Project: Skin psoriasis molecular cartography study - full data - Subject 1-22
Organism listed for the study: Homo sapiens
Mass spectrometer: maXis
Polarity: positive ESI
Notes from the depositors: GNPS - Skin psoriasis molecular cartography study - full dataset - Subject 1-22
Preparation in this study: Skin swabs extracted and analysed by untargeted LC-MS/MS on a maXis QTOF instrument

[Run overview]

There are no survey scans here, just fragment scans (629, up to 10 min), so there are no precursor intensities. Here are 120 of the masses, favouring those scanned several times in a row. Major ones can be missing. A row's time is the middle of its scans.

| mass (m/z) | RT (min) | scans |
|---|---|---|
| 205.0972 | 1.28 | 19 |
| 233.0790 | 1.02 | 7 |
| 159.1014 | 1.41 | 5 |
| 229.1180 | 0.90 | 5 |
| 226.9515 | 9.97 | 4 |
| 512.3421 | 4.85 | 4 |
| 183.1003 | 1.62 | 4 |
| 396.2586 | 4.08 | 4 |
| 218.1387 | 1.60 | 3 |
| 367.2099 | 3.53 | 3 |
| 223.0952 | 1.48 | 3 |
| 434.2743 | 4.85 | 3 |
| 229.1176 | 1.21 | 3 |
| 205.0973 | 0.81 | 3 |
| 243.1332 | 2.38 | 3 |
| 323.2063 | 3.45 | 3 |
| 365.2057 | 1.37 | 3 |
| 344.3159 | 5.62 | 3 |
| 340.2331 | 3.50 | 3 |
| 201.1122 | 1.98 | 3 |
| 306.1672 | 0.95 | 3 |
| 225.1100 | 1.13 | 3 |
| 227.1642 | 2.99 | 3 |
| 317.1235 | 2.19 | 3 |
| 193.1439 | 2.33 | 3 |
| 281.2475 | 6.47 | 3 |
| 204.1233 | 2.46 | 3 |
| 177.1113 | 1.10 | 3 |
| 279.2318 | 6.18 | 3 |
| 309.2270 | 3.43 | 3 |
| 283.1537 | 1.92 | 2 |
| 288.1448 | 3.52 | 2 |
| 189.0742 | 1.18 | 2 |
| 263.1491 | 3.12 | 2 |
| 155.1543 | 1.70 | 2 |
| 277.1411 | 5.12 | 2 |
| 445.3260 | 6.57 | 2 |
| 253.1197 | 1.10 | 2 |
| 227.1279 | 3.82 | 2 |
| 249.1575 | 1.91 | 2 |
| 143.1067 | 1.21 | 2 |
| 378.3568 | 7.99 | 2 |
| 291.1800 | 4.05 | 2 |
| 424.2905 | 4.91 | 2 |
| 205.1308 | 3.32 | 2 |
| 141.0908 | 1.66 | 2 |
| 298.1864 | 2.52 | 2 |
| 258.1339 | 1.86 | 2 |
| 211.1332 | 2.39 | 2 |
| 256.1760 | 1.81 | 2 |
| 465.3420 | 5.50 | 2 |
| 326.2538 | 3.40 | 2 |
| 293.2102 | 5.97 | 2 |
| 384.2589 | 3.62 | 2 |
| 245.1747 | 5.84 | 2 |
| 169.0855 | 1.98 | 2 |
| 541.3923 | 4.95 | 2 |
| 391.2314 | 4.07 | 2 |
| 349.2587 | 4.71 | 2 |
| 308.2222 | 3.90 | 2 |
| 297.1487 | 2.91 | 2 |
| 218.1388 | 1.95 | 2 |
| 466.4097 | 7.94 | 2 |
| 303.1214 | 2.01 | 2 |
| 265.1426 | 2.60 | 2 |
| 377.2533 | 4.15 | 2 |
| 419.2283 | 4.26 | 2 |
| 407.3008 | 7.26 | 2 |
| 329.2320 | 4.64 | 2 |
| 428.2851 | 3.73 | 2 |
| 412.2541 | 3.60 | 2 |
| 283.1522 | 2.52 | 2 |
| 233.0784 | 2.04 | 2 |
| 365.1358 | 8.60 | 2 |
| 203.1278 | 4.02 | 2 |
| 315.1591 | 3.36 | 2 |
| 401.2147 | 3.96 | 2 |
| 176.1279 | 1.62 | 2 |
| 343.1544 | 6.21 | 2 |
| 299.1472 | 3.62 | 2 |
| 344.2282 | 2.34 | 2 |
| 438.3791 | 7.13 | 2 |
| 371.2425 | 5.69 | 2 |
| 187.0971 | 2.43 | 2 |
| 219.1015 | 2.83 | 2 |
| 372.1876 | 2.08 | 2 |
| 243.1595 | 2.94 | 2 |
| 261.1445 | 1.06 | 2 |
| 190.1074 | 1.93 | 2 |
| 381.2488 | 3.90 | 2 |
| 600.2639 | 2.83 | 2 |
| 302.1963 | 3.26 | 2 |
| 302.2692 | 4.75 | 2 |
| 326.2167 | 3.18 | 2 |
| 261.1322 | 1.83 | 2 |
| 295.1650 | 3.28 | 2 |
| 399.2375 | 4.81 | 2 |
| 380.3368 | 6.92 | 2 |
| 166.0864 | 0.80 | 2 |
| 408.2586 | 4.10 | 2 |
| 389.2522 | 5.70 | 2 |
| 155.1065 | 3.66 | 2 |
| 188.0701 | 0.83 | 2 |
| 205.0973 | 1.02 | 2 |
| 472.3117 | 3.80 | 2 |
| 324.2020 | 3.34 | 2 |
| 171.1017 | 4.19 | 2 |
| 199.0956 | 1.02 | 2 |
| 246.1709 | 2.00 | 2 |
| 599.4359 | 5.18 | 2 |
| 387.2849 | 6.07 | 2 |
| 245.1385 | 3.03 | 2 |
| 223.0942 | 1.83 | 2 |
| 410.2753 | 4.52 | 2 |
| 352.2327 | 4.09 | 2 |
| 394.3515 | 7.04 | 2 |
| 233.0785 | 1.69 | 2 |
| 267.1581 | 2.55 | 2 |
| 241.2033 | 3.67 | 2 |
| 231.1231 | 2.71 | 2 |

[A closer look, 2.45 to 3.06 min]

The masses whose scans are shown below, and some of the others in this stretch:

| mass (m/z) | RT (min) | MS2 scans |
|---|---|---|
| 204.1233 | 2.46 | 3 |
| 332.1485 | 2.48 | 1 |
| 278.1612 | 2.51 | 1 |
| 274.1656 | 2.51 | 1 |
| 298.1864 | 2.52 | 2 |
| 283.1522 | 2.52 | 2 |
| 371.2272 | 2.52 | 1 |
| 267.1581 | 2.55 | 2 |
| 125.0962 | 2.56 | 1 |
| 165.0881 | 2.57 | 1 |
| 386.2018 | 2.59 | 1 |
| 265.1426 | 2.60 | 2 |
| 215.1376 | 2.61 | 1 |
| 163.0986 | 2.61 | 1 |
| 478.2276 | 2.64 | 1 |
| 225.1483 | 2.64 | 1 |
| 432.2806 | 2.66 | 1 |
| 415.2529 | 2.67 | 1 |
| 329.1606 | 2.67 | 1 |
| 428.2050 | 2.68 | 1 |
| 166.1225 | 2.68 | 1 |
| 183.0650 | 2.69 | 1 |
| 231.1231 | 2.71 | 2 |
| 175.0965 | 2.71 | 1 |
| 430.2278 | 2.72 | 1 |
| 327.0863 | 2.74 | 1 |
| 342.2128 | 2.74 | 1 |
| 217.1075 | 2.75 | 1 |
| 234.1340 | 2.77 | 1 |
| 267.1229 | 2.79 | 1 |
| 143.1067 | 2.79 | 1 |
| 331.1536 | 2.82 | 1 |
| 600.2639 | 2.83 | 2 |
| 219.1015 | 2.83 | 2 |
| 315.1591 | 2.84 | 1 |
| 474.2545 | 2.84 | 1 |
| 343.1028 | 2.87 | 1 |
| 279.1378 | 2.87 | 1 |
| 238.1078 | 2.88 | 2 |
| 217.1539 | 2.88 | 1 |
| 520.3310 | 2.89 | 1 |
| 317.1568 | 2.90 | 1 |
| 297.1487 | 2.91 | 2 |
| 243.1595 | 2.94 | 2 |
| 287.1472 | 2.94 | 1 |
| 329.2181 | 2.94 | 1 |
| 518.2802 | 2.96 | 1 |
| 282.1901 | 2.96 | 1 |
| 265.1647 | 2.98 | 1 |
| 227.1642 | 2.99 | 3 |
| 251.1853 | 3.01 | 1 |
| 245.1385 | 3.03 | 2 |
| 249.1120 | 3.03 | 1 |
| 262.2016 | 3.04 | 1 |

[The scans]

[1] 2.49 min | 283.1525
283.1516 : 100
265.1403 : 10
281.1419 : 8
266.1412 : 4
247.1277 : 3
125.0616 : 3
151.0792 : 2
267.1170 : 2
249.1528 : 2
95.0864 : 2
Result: Tentative composition C15H23O5+. A better scan would help confirm this.

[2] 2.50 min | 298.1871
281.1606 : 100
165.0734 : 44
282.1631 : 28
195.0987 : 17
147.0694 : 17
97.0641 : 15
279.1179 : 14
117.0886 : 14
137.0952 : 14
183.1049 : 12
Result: Neutral losses: NH3 to 281.1606. No confident formula. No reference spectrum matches.

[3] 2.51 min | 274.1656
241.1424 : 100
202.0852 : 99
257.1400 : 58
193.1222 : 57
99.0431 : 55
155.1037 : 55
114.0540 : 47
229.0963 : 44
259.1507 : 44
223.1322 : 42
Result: Tentative composition C13H24NO5+. The call may need more than this one scan.

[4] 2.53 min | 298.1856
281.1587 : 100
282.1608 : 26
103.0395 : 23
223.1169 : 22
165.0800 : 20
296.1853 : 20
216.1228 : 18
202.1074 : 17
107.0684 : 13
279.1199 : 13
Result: Neutral losses: NH3 to 281.1587. Candidate ion formulas, none certain: C12H28NO7+ 0.52. The first would be C12H24O7 as [M+NH4]+. If C12H28NO7+: peaks explained: 281.1587 C12H25O7+, 223.1169 C9H19O6+, 216.1228 C10H18NO4+, 202.1074 C9H16NO4+, 103.0395 C4H7O3+. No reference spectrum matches.

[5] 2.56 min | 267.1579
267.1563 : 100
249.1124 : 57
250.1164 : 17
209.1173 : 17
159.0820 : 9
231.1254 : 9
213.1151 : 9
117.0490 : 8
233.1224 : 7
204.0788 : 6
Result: No confident formula. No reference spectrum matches.

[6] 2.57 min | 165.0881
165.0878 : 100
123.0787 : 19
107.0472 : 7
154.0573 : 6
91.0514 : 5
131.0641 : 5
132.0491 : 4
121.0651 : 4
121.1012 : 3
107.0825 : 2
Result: A weak lead: FA 8:1, C8H14O2, [M+Na]+. (p = 0.52).
Fragment ions:
- 165.0878 C8H14NaO2+ precursor
- 123.0787 C6H12NaO+
- 107.0472 C5H8NaO+

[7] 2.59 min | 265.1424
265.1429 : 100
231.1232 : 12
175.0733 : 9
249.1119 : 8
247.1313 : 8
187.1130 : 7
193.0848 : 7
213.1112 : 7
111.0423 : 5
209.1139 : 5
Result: Composition C15H21O4+; not identified further.

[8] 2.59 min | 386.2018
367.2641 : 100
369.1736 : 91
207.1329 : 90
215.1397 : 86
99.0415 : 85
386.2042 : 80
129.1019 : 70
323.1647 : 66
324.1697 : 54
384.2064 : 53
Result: Neutral losses: NH3 to 369.1736. No confident formula. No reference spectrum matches.

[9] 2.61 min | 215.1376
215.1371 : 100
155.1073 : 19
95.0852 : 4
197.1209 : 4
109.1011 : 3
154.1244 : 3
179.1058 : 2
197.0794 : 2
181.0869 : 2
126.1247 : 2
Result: [M+H]+ of C10H18N2O3; best candidate, uncertain: Dethiobiotin, CC1NC(=O)NC1CCCCCC(=O)O. A better scan would help confirm this. (p = 0.53).
Structure candidates for C10H18N2O3 [M+H]+, most likely first:
- Dethiobiotin, CC1NC(=O)NC1CCCCCC(=O)O, p=53%
- something else, p=47%
Fragment ions:
- 215.1371 C10H19N2O3+ precursor
- 155.1073 C9H15O2+
- 109.1011 C8H13+
- 95.0852 C7H11+

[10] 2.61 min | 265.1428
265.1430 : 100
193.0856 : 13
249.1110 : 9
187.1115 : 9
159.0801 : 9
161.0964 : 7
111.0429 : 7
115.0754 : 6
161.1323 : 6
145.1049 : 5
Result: Likely formula C15H20O4 ([M+H]+, ion C15H21O4+). (p = 0.73).
Structure candidates for C15H20O4 [M+H]+, most likely first:
- Michelenolide, C=C1C(=O)OC2C1CCC1(C)OC1CCC1(C)OC21, p=20%
- 14-Hydroxy-Parthenolide, C=C1C(=O)OC2C1CCC(CO)=CCCC1(C)OC21, p=7%
- something else, p=73%
Fragment ions:
- 265.1430 C15H21O4+ precursor
- 249.1110 C14H17O4+
- 193.0856 C11H13O3+
- 187.1115 C13H15O+
- 161.1323 C12H17+
- 161.0964 C11H13O+
- 159.0801 C11H11O+
- 115.0754 C6H11O2+
- 111.0429 C6H7O2+

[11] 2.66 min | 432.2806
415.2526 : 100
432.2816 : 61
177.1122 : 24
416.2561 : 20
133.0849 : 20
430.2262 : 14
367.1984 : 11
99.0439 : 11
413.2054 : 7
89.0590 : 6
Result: Likely Nonaethylene glycol, OCCOCCOCCOCCOCCOCCOCCOCCOCCO (C18H38O10, [M+NH4]+). (p = 0.80).
Structure candidates for C18H38O10 [M+NH4]+, most likely first:
- Nonaethylene glycol, OCCOCCOCCOCCOCCOCCOCCOCCOCCO, p=80%
- something else, p=20%
Fragment ions:
- 432.2816 C18H42NO10+ precursor
- 415.2526 C18H39O10+
- 177.1122 C8H17O4+ (*CCOCCOCCOCCO)
- 133.0849 C6H13O3+ (*CCOCCOCCO)
- 99.0439 C5H7O2+
- 89.0590 C4H9O2+ (*CCOCCO)

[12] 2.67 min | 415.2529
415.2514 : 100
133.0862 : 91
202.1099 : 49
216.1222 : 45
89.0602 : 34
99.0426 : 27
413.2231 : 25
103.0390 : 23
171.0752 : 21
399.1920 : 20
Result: Elutes with scan 11, and together they fit one molecule, C18H38O10, as [M+NH4]+ there and [M+H]+ here. That would make the ion C18H39O10+.

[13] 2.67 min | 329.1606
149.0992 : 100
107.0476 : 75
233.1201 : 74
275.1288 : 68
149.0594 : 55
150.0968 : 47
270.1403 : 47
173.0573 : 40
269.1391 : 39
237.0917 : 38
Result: Tentative composition C16H25O7+. A better scan would help confirm this. Much of the strong signal is not assigned to this ion.

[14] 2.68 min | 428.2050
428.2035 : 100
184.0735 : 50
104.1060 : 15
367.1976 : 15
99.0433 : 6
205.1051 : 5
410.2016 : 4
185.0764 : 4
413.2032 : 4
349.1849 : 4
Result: A weak lead: LPC 9:1;O2, C17H34NO9P, [M+H]+. (p = 0.58).
Fragment ions:
- 428.2035 C17H35NO9P+ precursor
- 184.0735 C5H15NO4P+
- 104.1060 C5H14NO+
- 99.0433 C5H7O2+

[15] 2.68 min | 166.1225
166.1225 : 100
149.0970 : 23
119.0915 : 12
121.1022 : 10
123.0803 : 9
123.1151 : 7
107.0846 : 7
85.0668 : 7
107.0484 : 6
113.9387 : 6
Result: Composition C10H16NO+; not identified further.

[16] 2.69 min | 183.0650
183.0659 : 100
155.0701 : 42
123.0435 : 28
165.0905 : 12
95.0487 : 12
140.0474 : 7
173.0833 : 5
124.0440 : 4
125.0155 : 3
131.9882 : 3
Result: Likely formula C9H10O4 ([M+H]+, ion C9H11O4+). A better scan would help confirm this. (p = 0.92).
Structure candidates for C9H10O4 [M+H]+, most likely first:
- Syringaldehyde, COc1cc(C=O)cc(OC)c1O, p=26%
- 5-hydroxy-2,4-dimethoxybenzaldehyde, COc1cc(OC)c(C=O)cc1O, p=3%
- 4-hydroxy-2,5-dimethoxybenzaldehyde, COc1cc(C=O)c(OC)cc1O, p=3%
- something else, p=68%
Fragment ions:
- 183.0659 C9H11O4+ precursor
- 155.0701 C8H11O3+
- 140.0474 C7H8O3+•
- 123.0435 C7H7O2+
- 95.0487 C6H7O+

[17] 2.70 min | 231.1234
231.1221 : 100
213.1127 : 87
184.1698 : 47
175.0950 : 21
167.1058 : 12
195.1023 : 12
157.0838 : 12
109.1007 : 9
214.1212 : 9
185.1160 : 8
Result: Tentative composition C11H19O5+. (p = 0.59).
Fragment ions:
- 231.1221 C11H19O5+ precursor
- 213.1127 C11H17O4+
- 195.1023 C11H15O3+
- 185.1160 C10H17O3+
- 175.0950 C8H15O4+
- 167.1058 C10H15O2+
- 109.1007 C8H13+

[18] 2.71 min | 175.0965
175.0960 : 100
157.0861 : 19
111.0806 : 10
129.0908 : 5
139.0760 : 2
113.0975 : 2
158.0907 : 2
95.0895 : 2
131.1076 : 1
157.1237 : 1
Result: Likely Suberic acid, O=C(O)CCCCCCC(=O)O (C8H14O4, [M+H]+). (p = 0.75). Class: Fatty Acyls.
Structure candidates for C8H14O4 [M+H]+, most likely first:
- Suberic acid, O=C(O)CCCCCCC(=O)O, p=75%
- something else, p=25%
Fragment ions:
- 175.0960 C8H15O4+ precursor
- 157.0861 C8H13O3+
- 139.0760 C8H11O2+
- 131.1076 C7H15O2+
- 129.0908 C7H13O2+
- 111.0806 C7H11O+

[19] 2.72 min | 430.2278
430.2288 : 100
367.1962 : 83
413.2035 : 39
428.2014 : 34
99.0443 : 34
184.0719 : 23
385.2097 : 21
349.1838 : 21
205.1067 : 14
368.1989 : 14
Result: Likely formula C17H32O11 ([M+NH4]+, ion C17H36NO11+). (p = 0.83).
Fragment ions:
- 430.2288 C17H36NO11+ precursor
- 413.2035 C17H33O11+
- 367.1962 C16H31O9+
- 349.1838 C16H29O8+
- 205.1067 C9H17O5+
- 99.0443 C5H7O2+

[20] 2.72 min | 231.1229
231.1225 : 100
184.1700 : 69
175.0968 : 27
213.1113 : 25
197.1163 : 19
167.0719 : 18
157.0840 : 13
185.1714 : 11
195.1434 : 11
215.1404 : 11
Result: Tentative composition C11H19O5+. A better scan would help confirm this.

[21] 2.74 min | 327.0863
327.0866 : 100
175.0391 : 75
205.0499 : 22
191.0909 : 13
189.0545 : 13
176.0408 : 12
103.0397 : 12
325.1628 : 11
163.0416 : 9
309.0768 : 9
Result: Composition C18H15O6+; not identified further. (p = 0.97).
Fragment ions:
- 327.0866 C18H15O6+ precursor
- 309.0768 C18H13O5+
- 205.0499 C11H9O4+
- 189.0545 C11H9O3+
- 175.0391 C10H7O3+
- 103.0397 C4H7O3+

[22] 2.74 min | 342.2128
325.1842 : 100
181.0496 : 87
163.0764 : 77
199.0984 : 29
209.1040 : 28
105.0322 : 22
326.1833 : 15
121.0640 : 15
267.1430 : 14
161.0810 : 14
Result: No confident formula. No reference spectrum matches.

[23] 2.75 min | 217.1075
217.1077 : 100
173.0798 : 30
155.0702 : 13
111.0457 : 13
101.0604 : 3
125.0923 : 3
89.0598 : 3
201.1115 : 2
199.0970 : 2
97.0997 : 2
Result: Tentative composition C10H17O5+. (p = 0.62).
Fragment ions:
- 217.1077 C10H17O5+ precursor
- 199.0970 C10H15O4+
- 173.0798 C8H13O4+
- 155.0702 C8H11O3+
- 101.0604 C5H9O2+
- 89.0598 C4H9O2+

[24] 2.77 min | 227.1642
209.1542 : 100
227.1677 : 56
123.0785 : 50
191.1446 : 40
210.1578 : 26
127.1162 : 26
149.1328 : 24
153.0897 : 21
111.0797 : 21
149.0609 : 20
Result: Composition C13H23O3+; not identified further.

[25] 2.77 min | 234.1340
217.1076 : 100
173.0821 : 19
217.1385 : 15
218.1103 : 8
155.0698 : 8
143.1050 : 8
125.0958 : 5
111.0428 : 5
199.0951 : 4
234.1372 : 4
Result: [M+NH4]+ of C10H16O5; best candidate, uncertain: Lactone G (AA-DEG), O=C1CCCCC(=O)OCCOCCO1. A better scan would help confirm this. (p = 0.51).
Structure candidates for C10H16O5 [M+NH4]+, most likely first:
- Lactone G (AA-DEG), O=C1CCCCC(=O)OCCOCCO1, p=51%
- 6-O-ethenyl 1-O-(2-hydroxyethyl) hexanedioate, C=COC(=O)CCCCC(=O)OCCO, p=4%
- 6-(2-ethenoxyethoxy)-6-oxohexanoic acid, C=COCCOC(=O)CCCCC(=O)O, p=3%
- something else, p=42%
Fragment ions:
- 217.1076 C10H17O5+
- 199.0951 C10H15O4+
- 155.0698 C8H11O3+
- 125.0958 C8H13O+
- 111.0428 C6H7O2+

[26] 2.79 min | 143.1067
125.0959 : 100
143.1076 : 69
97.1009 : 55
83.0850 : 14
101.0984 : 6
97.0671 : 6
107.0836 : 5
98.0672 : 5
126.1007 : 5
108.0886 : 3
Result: Likely formula C8H14O2 ([M+H]+, ion C8H15O2+). A better scan would help confirm this. (p = 0.92).
Structure candidates for C8H14O2 [M+H]+, most likely first:
- gamma-Octanolactone, CCCCC1CCC(=O)O1, p=9%
- 3,6-Octanedione, CCC(=O)CCC(=O)CC, p=4%
- 6-methylheptane-2,5-dione, CC(=O)CCC(=O)C(C)C, p=3%
- 3-methylheptane-2,6-dione, CC(=O)CCC(C)C(C)=O, p=3%
- 2,5-Octanedione, CCCC(=O)CCC(C)=O, p=3%
- something else, p=78%
Fragment ions:
- 143.1076 C8H15O2+ precursor
- 125.0959 C8H13O+
- 97.1009 C7H13+
- 83.0850 C6H11+

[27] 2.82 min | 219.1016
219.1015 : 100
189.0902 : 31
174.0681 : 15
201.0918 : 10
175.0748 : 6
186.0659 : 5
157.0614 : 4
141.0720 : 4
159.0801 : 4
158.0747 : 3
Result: Likely formula C13H14O3 ([M+H]+, ion C13H15O3+). (p = 0.79).
Fragment ions:
- 219.1015 C13H15O3+ precursor
- 201.0918 C13H13O2+
- 189.0902 C12H13O2+
- 186.0659 C12H10O2+•
- 175.0748 C11H11O2+
- 174.0681 C11H10O2+•
- 159.0801 C11H11O+

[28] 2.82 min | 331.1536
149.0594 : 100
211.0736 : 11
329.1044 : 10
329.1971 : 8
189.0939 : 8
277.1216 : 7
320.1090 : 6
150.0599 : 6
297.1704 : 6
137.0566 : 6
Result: Likely formula C19H22O5 ([M+H]+, ion C19H23O5+). (p = 0.83).
Fragment ions:
- 277.1216 C19H17O2+
- 211.0736 C14H11O2+
- 149.0594 C9H9O2+

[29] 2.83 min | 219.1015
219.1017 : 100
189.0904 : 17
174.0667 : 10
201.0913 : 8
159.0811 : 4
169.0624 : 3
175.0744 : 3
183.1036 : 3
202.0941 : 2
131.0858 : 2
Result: Likely formula C13H14O3 ([M+H]+, ion C13H15O3+). (p = 0.79).
Fragment ions:
- 219.1017 C13H15O3+ precursor
- 201.0913 C13H13O2+
- 189.0904 C12H13O2+
- 175.0744 C11H11O2+
- 174.0667 C11H10O2+•
- 159.0811 C11H11O+
- 131.0858 C10H11+

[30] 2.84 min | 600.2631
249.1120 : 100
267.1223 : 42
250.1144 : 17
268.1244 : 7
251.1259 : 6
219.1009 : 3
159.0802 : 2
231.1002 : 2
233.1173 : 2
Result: [M+NH4]+ of C28H38O13; a weak lead is Lyoniresinol 9'-glucoside, COc1cc(C2c3c(cc(OC)c(O)c3OC)CC(CO)C2COC2OC(CO)C(O)C(O)C2O)cc(OC)c1O or something close to it. (p = 0.57).
Fragment ions:
- 267.1223 C14H19O5+
- 251.1259 C14H19O4+
- 249.1120 C14H17O4+

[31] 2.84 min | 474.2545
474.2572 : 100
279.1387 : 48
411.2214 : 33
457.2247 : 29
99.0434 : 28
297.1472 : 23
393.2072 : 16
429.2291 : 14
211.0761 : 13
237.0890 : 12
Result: Likely formula C19H36O12 ([M+NH4]+, ion C19H40NO12+). (p = 0.87). Class: Carboxylic acids and derivatives.
Fragment ions:
- 474.2572 C19H40NO12+ precursor
- 457.2247 C19H37O12+
- 411.2214 C18H35O10+
- 237.0890 C16H13O2+
- 211.0761 C14H11O2+
- 99.0434 C5H7O2+

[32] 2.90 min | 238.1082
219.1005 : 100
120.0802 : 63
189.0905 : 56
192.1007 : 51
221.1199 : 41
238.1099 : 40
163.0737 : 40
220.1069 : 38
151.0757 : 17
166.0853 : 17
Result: Composition C12H16NO4+; not identified further. A better scan would help confirm this.

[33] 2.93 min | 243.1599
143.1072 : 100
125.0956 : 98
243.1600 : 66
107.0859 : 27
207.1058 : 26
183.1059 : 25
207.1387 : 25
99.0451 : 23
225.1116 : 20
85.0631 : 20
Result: Tentative composition C13H23O4+. A better scan would help confirm this. (p = 0.86).
Structure candidates for C13H22O4 [M+H]+, most likely first:
- 4-(hydroxymethyl)-3-(6-methylheptanoyl)oxolan-2-one, CC(C)CCCCC(=O)C1C(=O)OCC1CO, p=8%
- 6-dehydro-SCB2, CCCCCCCC(=O)C1C(=O)OCC1CO, p=3%
- something else, p=89%
Fragment ions:
- 243.1600 C13H23O4+ precursor
- 207.1387 C13H19O2+
- 143.1072 C8H15O2+
- 125.0956 C8H13O+
- 107.0859 C8H11+
- 99.0451 C5H7O2+

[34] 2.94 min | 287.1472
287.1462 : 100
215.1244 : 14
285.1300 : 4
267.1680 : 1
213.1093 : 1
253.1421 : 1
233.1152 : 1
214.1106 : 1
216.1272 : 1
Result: Likely formula C12H24O6 ([M+Na]+, ion C12H24NaO6+). (p = 0.98).
Structure candidates for C12H24O6 [M+Na]+, most likely first:
- 3-[2-[2-(2-propoxyethoxy)ethoxy]ethoxy]propanoic acid, CCCOCCOCCOCCOCCC(=O)O, p=26%
- CC(O)COC(C)COC(C)COC(C)C(=O)O (in silico), p=5%
- something else, p=69%
Fragment ions:
- 287.1462 C12H24NaO6+ precursor
- 215.1244 C9H20NaO4+
- 213.1093 C9H18NaO4+

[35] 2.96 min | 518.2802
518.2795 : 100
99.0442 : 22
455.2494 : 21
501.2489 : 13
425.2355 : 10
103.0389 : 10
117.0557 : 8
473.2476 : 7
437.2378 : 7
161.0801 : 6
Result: Low-mass fragments fit 103.0389 C4H7O3+. No confident formula. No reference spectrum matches.

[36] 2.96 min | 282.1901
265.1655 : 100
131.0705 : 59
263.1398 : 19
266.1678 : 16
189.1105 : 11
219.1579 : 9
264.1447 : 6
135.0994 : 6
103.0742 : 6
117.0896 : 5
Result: Elutes with scan 34, and the two masses fit one molecule, C12H24O6, as [M+Na]+ there and [M+NH4]+ here. So this ion is probably C12H28NO6+.
Fragment ions:
- 265.1655 C12H25O6+
- 219.1579 C11H23O4+
- 189.1105 C9H17O4+
- 131.0705 C6H11O3+
- 103.0742 C5H11O2+

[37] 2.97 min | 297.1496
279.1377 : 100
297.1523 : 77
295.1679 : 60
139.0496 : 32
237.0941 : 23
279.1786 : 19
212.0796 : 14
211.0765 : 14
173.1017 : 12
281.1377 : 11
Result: Neutral losses: H2O to 279.1377. No confident formula. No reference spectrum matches.

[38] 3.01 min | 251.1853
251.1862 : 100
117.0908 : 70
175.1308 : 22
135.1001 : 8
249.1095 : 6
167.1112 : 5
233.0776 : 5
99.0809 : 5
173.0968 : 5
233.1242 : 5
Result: Tentative composition C12H27O5+. (p = 0.59).
Fragment ions:
- 251.1862 C12H27O5+ precursor
- 117.0908 C6H13O2+
- 99.0809 C6H11O+

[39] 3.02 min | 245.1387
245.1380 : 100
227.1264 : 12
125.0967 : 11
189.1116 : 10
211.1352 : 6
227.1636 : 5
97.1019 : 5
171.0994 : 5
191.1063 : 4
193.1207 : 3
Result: Tentative composition C12H21O5+.

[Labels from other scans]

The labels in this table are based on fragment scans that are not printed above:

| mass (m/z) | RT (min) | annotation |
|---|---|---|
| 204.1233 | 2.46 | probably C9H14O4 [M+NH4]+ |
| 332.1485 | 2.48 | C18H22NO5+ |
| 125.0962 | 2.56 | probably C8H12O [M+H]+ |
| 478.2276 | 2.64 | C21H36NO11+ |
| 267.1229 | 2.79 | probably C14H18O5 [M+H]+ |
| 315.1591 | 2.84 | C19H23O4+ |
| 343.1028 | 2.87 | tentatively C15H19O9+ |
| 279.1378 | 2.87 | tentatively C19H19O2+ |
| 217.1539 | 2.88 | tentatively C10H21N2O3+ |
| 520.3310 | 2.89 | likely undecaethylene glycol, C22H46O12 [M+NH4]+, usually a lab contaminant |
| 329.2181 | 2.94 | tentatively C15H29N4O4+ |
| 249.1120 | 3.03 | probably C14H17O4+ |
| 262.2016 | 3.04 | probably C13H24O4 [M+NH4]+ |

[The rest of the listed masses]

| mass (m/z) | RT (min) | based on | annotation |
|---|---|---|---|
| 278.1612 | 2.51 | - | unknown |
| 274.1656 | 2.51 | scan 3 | tentatively C13H24NO5+ |
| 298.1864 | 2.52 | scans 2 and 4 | unknown |
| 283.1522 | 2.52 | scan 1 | tentatively C15H23O5+ |
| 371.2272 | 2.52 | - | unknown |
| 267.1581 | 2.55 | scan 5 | unknown |
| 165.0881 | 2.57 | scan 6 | tentatively FA 8:1, C8H14O2 [M+Na]+ |
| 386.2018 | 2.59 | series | likely an ethoxylated polymer, one of a series with steps of C2H4O |
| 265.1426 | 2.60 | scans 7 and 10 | probably C15H20O4 [M+H]+ |
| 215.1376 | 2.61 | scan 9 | tentatively Dethiobiotin, C10H18N2O3 [M+H]+ |
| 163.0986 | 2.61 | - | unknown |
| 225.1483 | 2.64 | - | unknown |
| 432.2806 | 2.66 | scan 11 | likely Nonaethylene glycol, C18H38O10 [M+NH4]+, usually a lab contaminant |
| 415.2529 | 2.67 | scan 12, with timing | probably [M+H]+ of the molecule that gives 432.2806 (likely Nonaethylene glycol), usually a lab contaminant |
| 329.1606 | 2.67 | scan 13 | tentatively C16H25O7+ (the spectrum may be mixed) |
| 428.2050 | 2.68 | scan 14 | tentatively LPC 9:1;O2, C17H34NO9P [M+H]+ |
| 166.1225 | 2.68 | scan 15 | probably C10H16NO+ |
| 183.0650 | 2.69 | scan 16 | probably C9H10O4 [M+H]+ |
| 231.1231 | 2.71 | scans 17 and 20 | tentatively C11H19O5+ |
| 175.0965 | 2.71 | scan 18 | likely Suberic acid, C8H14O4 [M+H]+ |
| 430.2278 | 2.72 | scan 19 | probably C17H32O11 [M+NH4]+, in a PEG-type series, so probably a contaminant |
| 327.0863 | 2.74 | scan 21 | C18H15O6+ |
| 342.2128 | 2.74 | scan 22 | unknown |
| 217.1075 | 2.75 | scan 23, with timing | probably [M+H]+ of the molecule that gives 234.1340 (tentatively Lactone G (AA-DEG)), usually a lab contaminant |
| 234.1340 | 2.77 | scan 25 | tentatively Lactone G (AA-DEG), C10H16O5 [M+NH4]+, usually a lab contaminant |
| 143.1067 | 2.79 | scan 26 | probably C8H14O2 [M+H]+ |
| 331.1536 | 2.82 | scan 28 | probably C19H22O5 [M+H]+ |
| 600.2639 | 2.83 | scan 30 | tentatively Lyoniresinol 9'-glucoside or an isomer, C28H38O13 [M+NH4]+ |
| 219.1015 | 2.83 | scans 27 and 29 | probably C13H14O3 [M+H]+ |
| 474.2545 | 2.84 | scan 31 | probably C19H36O12 [M+NH4]+, in a PEG-type series, so probably a contaminant |
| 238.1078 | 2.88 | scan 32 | probably C12H16NO4+ |
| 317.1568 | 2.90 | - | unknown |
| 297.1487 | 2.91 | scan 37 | unknown |
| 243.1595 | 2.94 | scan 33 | tentatively C13H23O4+ |
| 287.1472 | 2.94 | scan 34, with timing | probably [M+Na]+ of the molecule that gives 282.1901 (C12H24O6) |
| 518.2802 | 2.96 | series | likely an ethoxylated polymer, one of a series with steps of C2H4O |
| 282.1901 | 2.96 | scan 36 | probably C12H24O6 [M+NH4]+ |
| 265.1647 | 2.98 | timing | probably [M+H]+ of the molecule that gives 282.1901 (C12H24O6) |
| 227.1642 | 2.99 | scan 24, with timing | probably [M+H-H2O]+ of the molecule that gives 262.2016 (C13H24O4) |
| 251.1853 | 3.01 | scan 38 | tentatively C12H27O5+ |
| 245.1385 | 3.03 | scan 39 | tentatively C12H21O5+ |

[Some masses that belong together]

- At 2.66 min, 2 masses probably come from one molecule, likely Nonaethylene glycol (C18H38O10), usually a lab contaminant: 432.2806 [M+NH4]+ and 415.2529 [M+H]+.
- At 2.77 min, 2 masses probably come from one molecule, tentatively Lactone G (AA-DEG) (C10H16O5), usually a lab contaminant: 234.1340 [M+NH4]+ and 217.1075 [M+H]+.
- At 2.96 min, 3 masses probably come from one molecule, C12H24O6: 282.1901 [M+NH4]+, 265.1647 [M+H]+ and 287.1472 [M+Na]+.
- At 3.04 min, 2 masses probably come from one molecule, C13H24O4: 262.2016 [M+NH4]+ and 227.1642 [M+H-H2O]+.